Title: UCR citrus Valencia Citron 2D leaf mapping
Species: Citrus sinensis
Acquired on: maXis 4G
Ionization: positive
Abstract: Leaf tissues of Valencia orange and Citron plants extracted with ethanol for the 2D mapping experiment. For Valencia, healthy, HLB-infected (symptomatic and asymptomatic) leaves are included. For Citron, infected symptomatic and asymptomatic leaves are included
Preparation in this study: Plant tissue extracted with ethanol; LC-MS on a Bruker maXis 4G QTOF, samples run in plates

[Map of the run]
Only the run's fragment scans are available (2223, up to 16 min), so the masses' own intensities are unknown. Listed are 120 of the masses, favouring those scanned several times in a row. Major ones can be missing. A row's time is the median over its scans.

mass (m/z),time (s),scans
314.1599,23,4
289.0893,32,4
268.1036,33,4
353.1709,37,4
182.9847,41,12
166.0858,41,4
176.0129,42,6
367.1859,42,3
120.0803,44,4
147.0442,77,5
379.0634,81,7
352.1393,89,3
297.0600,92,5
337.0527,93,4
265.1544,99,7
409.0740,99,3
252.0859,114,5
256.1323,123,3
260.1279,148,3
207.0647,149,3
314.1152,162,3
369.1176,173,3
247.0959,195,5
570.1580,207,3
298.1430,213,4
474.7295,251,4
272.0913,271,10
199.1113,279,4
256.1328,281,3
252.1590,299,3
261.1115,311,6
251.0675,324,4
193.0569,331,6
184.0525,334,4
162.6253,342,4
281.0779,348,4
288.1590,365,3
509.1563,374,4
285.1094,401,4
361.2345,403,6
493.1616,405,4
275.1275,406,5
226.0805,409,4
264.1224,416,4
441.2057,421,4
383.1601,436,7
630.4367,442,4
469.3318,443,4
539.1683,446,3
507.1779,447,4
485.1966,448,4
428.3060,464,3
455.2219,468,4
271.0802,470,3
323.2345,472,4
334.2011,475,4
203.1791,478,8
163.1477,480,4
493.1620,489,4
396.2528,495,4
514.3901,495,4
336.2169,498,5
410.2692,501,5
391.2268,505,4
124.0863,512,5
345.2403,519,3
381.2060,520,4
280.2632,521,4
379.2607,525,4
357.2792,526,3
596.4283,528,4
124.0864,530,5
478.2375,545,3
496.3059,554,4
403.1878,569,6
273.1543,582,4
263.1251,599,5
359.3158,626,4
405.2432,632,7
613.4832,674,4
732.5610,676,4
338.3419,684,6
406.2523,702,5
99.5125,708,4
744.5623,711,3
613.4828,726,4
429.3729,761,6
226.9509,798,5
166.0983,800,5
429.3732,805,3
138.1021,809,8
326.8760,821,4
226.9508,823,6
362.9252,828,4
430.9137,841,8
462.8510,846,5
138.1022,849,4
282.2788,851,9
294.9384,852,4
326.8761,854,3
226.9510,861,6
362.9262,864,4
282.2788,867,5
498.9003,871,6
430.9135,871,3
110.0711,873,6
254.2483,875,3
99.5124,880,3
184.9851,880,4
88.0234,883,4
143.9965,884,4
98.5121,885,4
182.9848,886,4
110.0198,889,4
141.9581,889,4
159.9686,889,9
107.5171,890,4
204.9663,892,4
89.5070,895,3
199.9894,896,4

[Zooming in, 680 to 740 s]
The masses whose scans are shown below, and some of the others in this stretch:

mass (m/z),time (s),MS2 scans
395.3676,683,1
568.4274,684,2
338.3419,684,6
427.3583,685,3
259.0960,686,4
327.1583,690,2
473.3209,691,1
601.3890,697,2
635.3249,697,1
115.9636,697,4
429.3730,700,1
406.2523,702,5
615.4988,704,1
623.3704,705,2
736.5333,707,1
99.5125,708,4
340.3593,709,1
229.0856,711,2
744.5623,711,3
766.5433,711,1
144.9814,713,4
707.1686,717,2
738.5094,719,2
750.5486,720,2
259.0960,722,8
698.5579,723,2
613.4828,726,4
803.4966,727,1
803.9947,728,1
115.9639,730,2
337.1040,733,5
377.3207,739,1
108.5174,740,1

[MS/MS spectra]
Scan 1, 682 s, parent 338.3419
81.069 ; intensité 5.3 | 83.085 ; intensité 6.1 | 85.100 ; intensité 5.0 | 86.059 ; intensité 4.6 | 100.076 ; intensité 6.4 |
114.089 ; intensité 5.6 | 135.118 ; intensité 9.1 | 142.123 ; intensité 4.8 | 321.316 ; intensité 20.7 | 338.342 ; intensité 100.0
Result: Probably FA 22:1 amide, C22H43NO, as [M+H]+.
Fragment ions: 81.069 = C6H9+ | 83.085 = C6H11+ | 85.100 = C6H13+ | 86.059 = C4H8NO+ | 100.076 = C5H10NO+ | 142.123 = C8H16NO+ | 321.316 = C22H41O+ | 338.342 = C22H44NO+ (precursor)

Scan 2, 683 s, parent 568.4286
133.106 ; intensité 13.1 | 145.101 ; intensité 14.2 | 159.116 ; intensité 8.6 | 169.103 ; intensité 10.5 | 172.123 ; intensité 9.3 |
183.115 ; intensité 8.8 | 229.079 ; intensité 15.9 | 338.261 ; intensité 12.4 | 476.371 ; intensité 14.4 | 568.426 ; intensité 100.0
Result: Small ions: 159.116 C12H15+, 145.101 C11H13+.

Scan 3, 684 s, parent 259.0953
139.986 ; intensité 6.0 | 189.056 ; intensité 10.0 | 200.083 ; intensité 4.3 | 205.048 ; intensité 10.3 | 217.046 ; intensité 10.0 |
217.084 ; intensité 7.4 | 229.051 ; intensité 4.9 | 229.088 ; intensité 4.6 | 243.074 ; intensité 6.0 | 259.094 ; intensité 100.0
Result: C15H15O4+; most likely C15H14O4 as [M+H]+. No structure assigned.

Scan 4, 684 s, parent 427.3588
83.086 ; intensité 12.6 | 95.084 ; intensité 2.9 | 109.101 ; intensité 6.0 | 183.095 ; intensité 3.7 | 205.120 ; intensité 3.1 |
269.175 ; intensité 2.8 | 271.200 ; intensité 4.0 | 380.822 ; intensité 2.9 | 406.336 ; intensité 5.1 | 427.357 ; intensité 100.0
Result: Ion formula probably C29H47O2+. This scan alone may not settle the call.

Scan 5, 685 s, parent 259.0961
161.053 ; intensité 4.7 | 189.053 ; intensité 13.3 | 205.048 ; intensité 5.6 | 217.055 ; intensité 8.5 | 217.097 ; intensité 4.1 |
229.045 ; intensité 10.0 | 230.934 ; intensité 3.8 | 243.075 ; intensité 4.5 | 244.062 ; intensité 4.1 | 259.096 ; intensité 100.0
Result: Composition C15H15O4+; not identified further.

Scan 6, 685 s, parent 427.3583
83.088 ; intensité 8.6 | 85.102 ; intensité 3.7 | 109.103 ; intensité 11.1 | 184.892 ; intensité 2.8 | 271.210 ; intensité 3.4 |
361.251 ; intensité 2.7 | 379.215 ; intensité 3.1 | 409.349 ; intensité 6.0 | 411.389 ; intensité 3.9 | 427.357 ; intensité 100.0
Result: Ion formula probably C29H47O2+. This scan alone may not settle the call.

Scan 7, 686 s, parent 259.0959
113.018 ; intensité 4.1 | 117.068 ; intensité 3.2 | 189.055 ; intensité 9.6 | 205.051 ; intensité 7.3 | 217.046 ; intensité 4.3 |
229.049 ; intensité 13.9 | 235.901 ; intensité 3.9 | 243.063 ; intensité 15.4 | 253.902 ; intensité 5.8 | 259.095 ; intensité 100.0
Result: C15H15O4+; most likely C15H14O4 as [M+H]+. No structure assigned.

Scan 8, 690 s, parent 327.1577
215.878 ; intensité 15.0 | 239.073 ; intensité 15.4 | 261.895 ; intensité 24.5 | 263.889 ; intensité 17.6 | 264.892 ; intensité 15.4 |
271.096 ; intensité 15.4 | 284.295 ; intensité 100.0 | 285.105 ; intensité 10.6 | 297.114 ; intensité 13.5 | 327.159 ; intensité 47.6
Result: Ion formula probably C20H23O4+. This scan alone may not settle the call. Much of the strong signal is not assigned to this ion.

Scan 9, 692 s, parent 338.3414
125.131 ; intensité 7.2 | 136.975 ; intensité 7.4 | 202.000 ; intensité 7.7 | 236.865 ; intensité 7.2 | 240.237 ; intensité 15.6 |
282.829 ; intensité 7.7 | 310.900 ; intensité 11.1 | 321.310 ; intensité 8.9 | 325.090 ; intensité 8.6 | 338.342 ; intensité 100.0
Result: Ion formula probably C22H44NO+.

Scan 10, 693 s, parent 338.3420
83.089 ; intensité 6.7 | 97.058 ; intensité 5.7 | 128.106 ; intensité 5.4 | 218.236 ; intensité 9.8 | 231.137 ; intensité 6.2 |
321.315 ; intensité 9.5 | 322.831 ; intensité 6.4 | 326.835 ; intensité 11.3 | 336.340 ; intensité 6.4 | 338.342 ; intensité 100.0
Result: Ion formula probably C22H44NO+. This scan alone may not settle the call.

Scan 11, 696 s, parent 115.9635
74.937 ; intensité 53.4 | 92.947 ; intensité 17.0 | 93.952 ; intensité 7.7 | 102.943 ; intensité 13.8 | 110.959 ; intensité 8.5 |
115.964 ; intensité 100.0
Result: Reads as inorganic or metal-containing ion.

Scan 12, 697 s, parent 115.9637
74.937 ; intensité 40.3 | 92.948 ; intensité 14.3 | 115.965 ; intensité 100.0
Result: Reads as inorganic or metal-containing ion. This scan alone may not settle the call.

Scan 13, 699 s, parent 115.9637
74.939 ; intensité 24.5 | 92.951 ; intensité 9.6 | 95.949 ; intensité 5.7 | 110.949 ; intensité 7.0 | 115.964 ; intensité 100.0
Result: Reads as inorganic or metal-containing ion.

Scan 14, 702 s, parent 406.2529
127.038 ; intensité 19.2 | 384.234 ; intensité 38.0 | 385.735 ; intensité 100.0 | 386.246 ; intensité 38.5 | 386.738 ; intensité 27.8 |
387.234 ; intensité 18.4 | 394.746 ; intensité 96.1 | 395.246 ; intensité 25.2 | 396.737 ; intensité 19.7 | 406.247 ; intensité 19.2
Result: Neutral losses: HF to 386.246.

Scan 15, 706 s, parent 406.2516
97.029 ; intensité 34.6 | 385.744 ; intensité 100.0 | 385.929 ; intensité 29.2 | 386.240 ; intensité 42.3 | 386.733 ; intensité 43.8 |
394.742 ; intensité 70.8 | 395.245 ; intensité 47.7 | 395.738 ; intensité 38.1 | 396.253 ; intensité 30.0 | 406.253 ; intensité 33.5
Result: No confident match or formula.

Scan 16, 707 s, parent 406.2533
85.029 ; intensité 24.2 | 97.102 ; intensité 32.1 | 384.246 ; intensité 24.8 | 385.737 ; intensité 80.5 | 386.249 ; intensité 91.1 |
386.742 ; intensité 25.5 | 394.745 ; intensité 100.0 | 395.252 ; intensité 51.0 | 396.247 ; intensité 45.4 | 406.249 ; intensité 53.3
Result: Small ions: 97.102 C7H13+.

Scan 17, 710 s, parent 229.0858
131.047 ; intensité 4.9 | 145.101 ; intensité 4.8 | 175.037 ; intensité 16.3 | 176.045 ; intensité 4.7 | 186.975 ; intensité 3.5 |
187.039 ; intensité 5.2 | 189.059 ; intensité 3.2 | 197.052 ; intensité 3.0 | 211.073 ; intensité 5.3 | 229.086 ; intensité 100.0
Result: Ion formula probably C14H13O3+.

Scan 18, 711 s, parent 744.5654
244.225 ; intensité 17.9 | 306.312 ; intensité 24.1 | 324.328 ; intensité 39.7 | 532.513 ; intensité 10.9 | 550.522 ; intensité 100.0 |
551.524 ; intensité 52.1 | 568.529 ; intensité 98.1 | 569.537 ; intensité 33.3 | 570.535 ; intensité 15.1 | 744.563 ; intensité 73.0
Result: Ion formula probably C41H78NO10+. This scan alone may not settle the call.
Fragment ions: 244.225 = C14H30NO2+ | 568.529 = C35H70NO4+ | 570.535 = C39H70O2+• | 744.563 = C41H78NO10+ (precursor)

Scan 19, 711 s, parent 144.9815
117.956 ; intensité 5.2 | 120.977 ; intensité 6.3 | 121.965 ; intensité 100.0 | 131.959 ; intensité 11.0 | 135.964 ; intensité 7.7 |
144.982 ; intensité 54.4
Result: Reads as inorganic or metal-containing ion.

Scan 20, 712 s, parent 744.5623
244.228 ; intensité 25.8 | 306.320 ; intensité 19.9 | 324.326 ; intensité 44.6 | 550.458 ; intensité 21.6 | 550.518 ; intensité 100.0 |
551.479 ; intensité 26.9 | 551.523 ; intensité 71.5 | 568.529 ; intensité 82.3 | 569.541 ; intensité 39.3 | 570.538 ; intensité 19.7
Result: C41H78NO10+; most likely C41H77NO10 as [M+H]+. No structure assigned.
Fragment ions: 324.326 = C21H42NO+ | 550.458 = C34H62O5+• | 550.518 = C35H68NO3+ | 551.479 = C38H63O2+ | 568.529 = C35H70NO4+ | 570.538 = C39H70O2+•

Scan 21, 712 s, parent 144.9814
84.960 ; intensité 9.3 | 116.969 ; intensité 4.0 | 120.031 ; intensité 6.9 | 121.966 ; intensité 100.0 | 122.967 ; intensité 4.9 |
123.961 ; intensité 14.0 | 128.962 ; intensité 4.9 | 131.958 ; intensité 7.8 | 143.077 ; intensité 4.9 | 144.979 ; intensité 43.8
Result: Reads as inorganic or metal-containing ion.

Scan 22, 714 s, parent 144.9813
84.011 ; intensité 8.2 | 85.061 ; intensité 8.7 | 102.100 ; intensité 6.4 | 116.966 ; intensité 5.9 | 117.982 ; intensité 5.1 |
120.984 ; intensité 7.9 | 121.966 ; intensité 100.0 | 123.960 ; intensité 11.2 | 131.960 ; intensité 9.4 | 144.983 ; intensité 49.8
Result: Reads as inorganic or metal-containing ion.

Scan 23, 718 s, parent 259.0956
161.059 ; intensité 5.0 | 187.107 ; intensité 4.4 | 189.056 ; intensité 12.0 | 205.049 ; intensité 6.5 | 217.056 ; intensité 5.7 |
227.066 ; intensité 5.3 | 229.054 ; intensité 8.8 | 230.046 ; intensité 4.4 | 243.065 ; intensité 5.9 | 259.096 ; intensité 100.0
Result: C15H15O4+; most likely C15H14O4 as [M+H]+. No structure assigned.

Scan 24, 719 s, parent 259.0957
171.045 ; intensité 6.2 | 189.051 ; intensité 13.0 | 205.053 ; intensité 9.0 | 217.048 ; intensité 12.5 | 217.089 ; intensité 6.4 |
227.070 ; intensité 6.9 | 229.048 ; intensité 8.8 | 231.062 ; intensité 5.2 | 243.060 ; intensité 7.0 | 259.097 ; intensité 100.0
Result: Composition C15H15O4+; not identified further.

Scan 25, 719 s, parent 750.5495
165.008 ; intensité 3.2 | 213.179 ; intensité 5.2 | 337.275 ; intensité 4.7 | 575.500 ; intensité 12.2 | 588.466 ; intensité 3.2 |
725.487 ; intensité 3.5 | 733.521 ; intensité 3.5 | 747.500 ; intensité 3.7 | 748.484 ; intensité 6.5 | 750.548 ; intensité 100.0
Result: Ion formula probably C41H77NNaO9+. Another ion of the same compound would help confirm this.

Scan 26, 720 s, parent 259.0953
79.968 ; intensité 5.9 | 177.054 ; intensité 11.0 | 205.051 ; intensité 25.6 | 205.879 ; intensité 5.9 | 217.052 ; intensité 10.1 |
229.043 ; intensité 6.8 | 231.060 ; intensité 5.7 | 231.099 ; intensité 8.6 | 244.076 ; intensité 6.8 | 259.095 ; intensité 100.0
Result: Composition C15H15O4+; not identified further.

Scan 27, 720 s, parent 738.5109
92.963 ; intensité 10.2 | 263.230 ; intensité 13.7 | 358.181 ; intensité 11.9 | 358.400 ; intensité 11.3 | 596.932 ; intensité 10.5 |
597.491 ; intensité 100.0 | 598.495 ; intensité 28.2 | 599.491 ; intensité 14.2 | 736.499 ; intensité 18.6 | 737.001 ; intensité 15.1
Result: Ion formula probably C41H73NO8P+. This scan alone may not settle the call.

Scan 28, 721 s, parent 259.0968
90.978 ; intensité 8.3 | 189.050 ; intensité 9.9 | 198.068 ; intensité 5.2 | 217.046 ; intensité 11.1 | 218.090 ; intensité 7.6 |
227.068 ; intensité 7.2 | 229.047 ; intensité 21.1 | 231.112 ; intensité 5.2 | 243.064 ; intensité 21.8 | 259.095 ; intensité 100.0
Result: Composition C15H15O4+; not identified further.

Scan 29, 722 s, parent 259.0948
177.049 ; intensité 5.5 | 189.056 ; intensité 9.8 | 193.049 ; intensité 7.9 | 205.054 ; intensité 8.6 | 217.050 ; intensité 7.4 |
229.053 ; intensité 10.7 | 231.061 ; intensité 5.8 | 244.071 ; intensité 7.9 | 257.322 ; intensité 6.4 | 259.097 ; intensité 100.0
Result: Composition C15H15O4+; not identified further. This scan alone may not settle the call.

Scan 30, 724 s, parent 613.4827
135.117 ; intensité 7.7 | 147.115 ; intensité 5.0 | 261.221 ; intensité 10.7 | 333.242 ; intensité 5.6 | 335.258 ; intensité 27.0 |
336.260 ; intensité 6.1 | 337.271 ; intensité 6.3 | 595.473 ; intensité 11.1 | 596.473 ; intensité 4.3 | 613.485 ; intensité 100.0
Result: Ion formula probably C39H65O5+.
Fragment ions: 135.117 = C10H15+ | 261.221 = C18H29O+ | 333.242 = C21H33O3+ | 335.258 = C21H35O3+ | 337.271 = C21H37O3+ | 595.473 = C39H63O4+ | 613.485 = C39H65O5+ (precursor)

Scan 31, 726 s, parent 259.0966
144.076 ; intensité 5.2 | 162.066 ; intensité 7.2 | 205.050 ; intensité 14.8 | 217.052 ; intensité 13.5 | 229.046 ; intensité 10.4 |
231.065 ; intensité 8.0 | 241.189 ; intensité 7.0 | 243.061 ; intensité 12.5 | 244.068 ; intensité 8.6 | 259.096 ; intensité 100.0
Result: Ion formula probably C15H15O4+.

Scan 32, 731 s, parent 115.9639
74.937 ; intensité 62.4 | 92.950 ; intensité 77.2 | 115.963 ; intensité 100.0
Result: Reads as inorganic or metal-containing ion. This scan alone may not settle the call.

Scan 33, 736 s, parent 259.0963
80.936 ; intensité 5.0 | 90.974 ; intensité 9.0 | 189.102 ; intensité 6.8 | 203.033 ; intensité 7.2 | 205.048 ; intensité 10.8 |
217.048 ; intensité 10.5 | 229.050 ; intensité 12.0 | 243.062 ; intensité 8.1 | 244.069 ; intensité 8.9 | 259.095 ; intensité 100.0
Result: Ion formula probably C15H15O4+.

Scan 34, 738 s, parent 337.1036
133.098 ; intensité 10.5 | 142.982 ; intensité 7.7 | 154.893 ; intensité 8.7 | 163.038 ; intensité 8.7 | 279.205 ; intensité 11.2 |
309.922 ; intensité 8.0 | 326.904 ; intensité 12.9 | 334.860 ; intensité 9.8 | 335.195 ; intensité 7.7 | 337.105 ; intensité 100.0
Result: Ion formula probably C18H18NaO5+. This scan alone may not settle the call.

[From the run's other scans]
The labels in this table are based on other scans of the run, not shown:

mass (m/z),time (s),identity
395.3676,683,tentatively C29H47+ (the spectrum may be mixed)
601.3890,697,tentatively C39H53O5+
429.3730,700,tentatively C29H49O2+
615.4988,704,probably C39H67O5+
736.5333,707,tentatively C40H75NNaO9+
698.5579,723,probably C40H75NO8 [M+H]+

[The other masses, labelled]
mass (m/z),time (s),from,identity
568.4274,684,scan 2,unassigned
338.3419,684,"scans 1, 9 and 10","likely FA 22:1 amide, C22H43NO [M+H]+, usually a lab contaminant"
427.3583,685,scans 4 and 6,tentatively C29H47O2+
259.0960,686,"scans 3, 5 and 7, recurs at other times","probably C15H14O4 [M+H]+ (perhaps background, or a peak's tail)"
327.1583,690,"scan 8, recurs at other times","tentatively C20H23O4+ (the spectrum may be mixed) (perhaps background, or a peak's tail)"
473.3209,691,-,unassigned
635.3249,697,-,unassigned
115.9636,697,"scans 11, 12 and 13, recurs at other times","probably an inorganic or metal-containing ion (perhaps background, or a peak's tail)"
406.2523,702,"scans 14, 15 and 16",unassigned
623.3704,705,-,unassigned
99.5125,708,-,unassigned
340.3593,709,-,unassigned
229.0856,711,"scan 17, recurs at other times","tentatively C14H13O3+ (perhaps background, or a peak's tail)"
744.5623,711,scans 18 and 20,probably C41H77NO10 [M+H]+
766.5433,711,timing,probably [M+Na]+ of the molecule that gives 744.5623 (C41H77NO10)
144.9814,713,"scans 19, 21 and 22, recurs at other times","probably an inorganic or metal-containing ion (perhaps background, or a peak's tail)"
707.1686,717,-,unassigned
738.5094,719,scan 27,tentatively C41H73NO8P+
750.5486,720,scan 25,tentatively C41H77NNaO9+
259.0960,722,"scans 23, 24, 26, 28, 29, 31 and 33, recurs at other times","probably C15H14O4 [M+H]+ (perhaps background, or a peak's tail)"
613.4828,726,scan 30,tentatively C39H65O5+
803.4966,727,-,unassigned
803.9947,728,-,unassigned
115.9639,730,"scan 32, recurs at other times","probably an inorganic or metal-containing ion (perhaps background, or a peak's tail)"
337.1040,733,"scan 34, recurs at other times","tentatively C18H18NaO5+ (perhaps background, or a peak's tail)"
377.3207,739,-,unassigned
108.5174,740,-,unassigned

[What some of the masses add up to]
- At 711 s, 2 masses probably come from one molecule, C41H77NO10: 744.5623 [M+H]+ and 766.5433 [M+Na]+.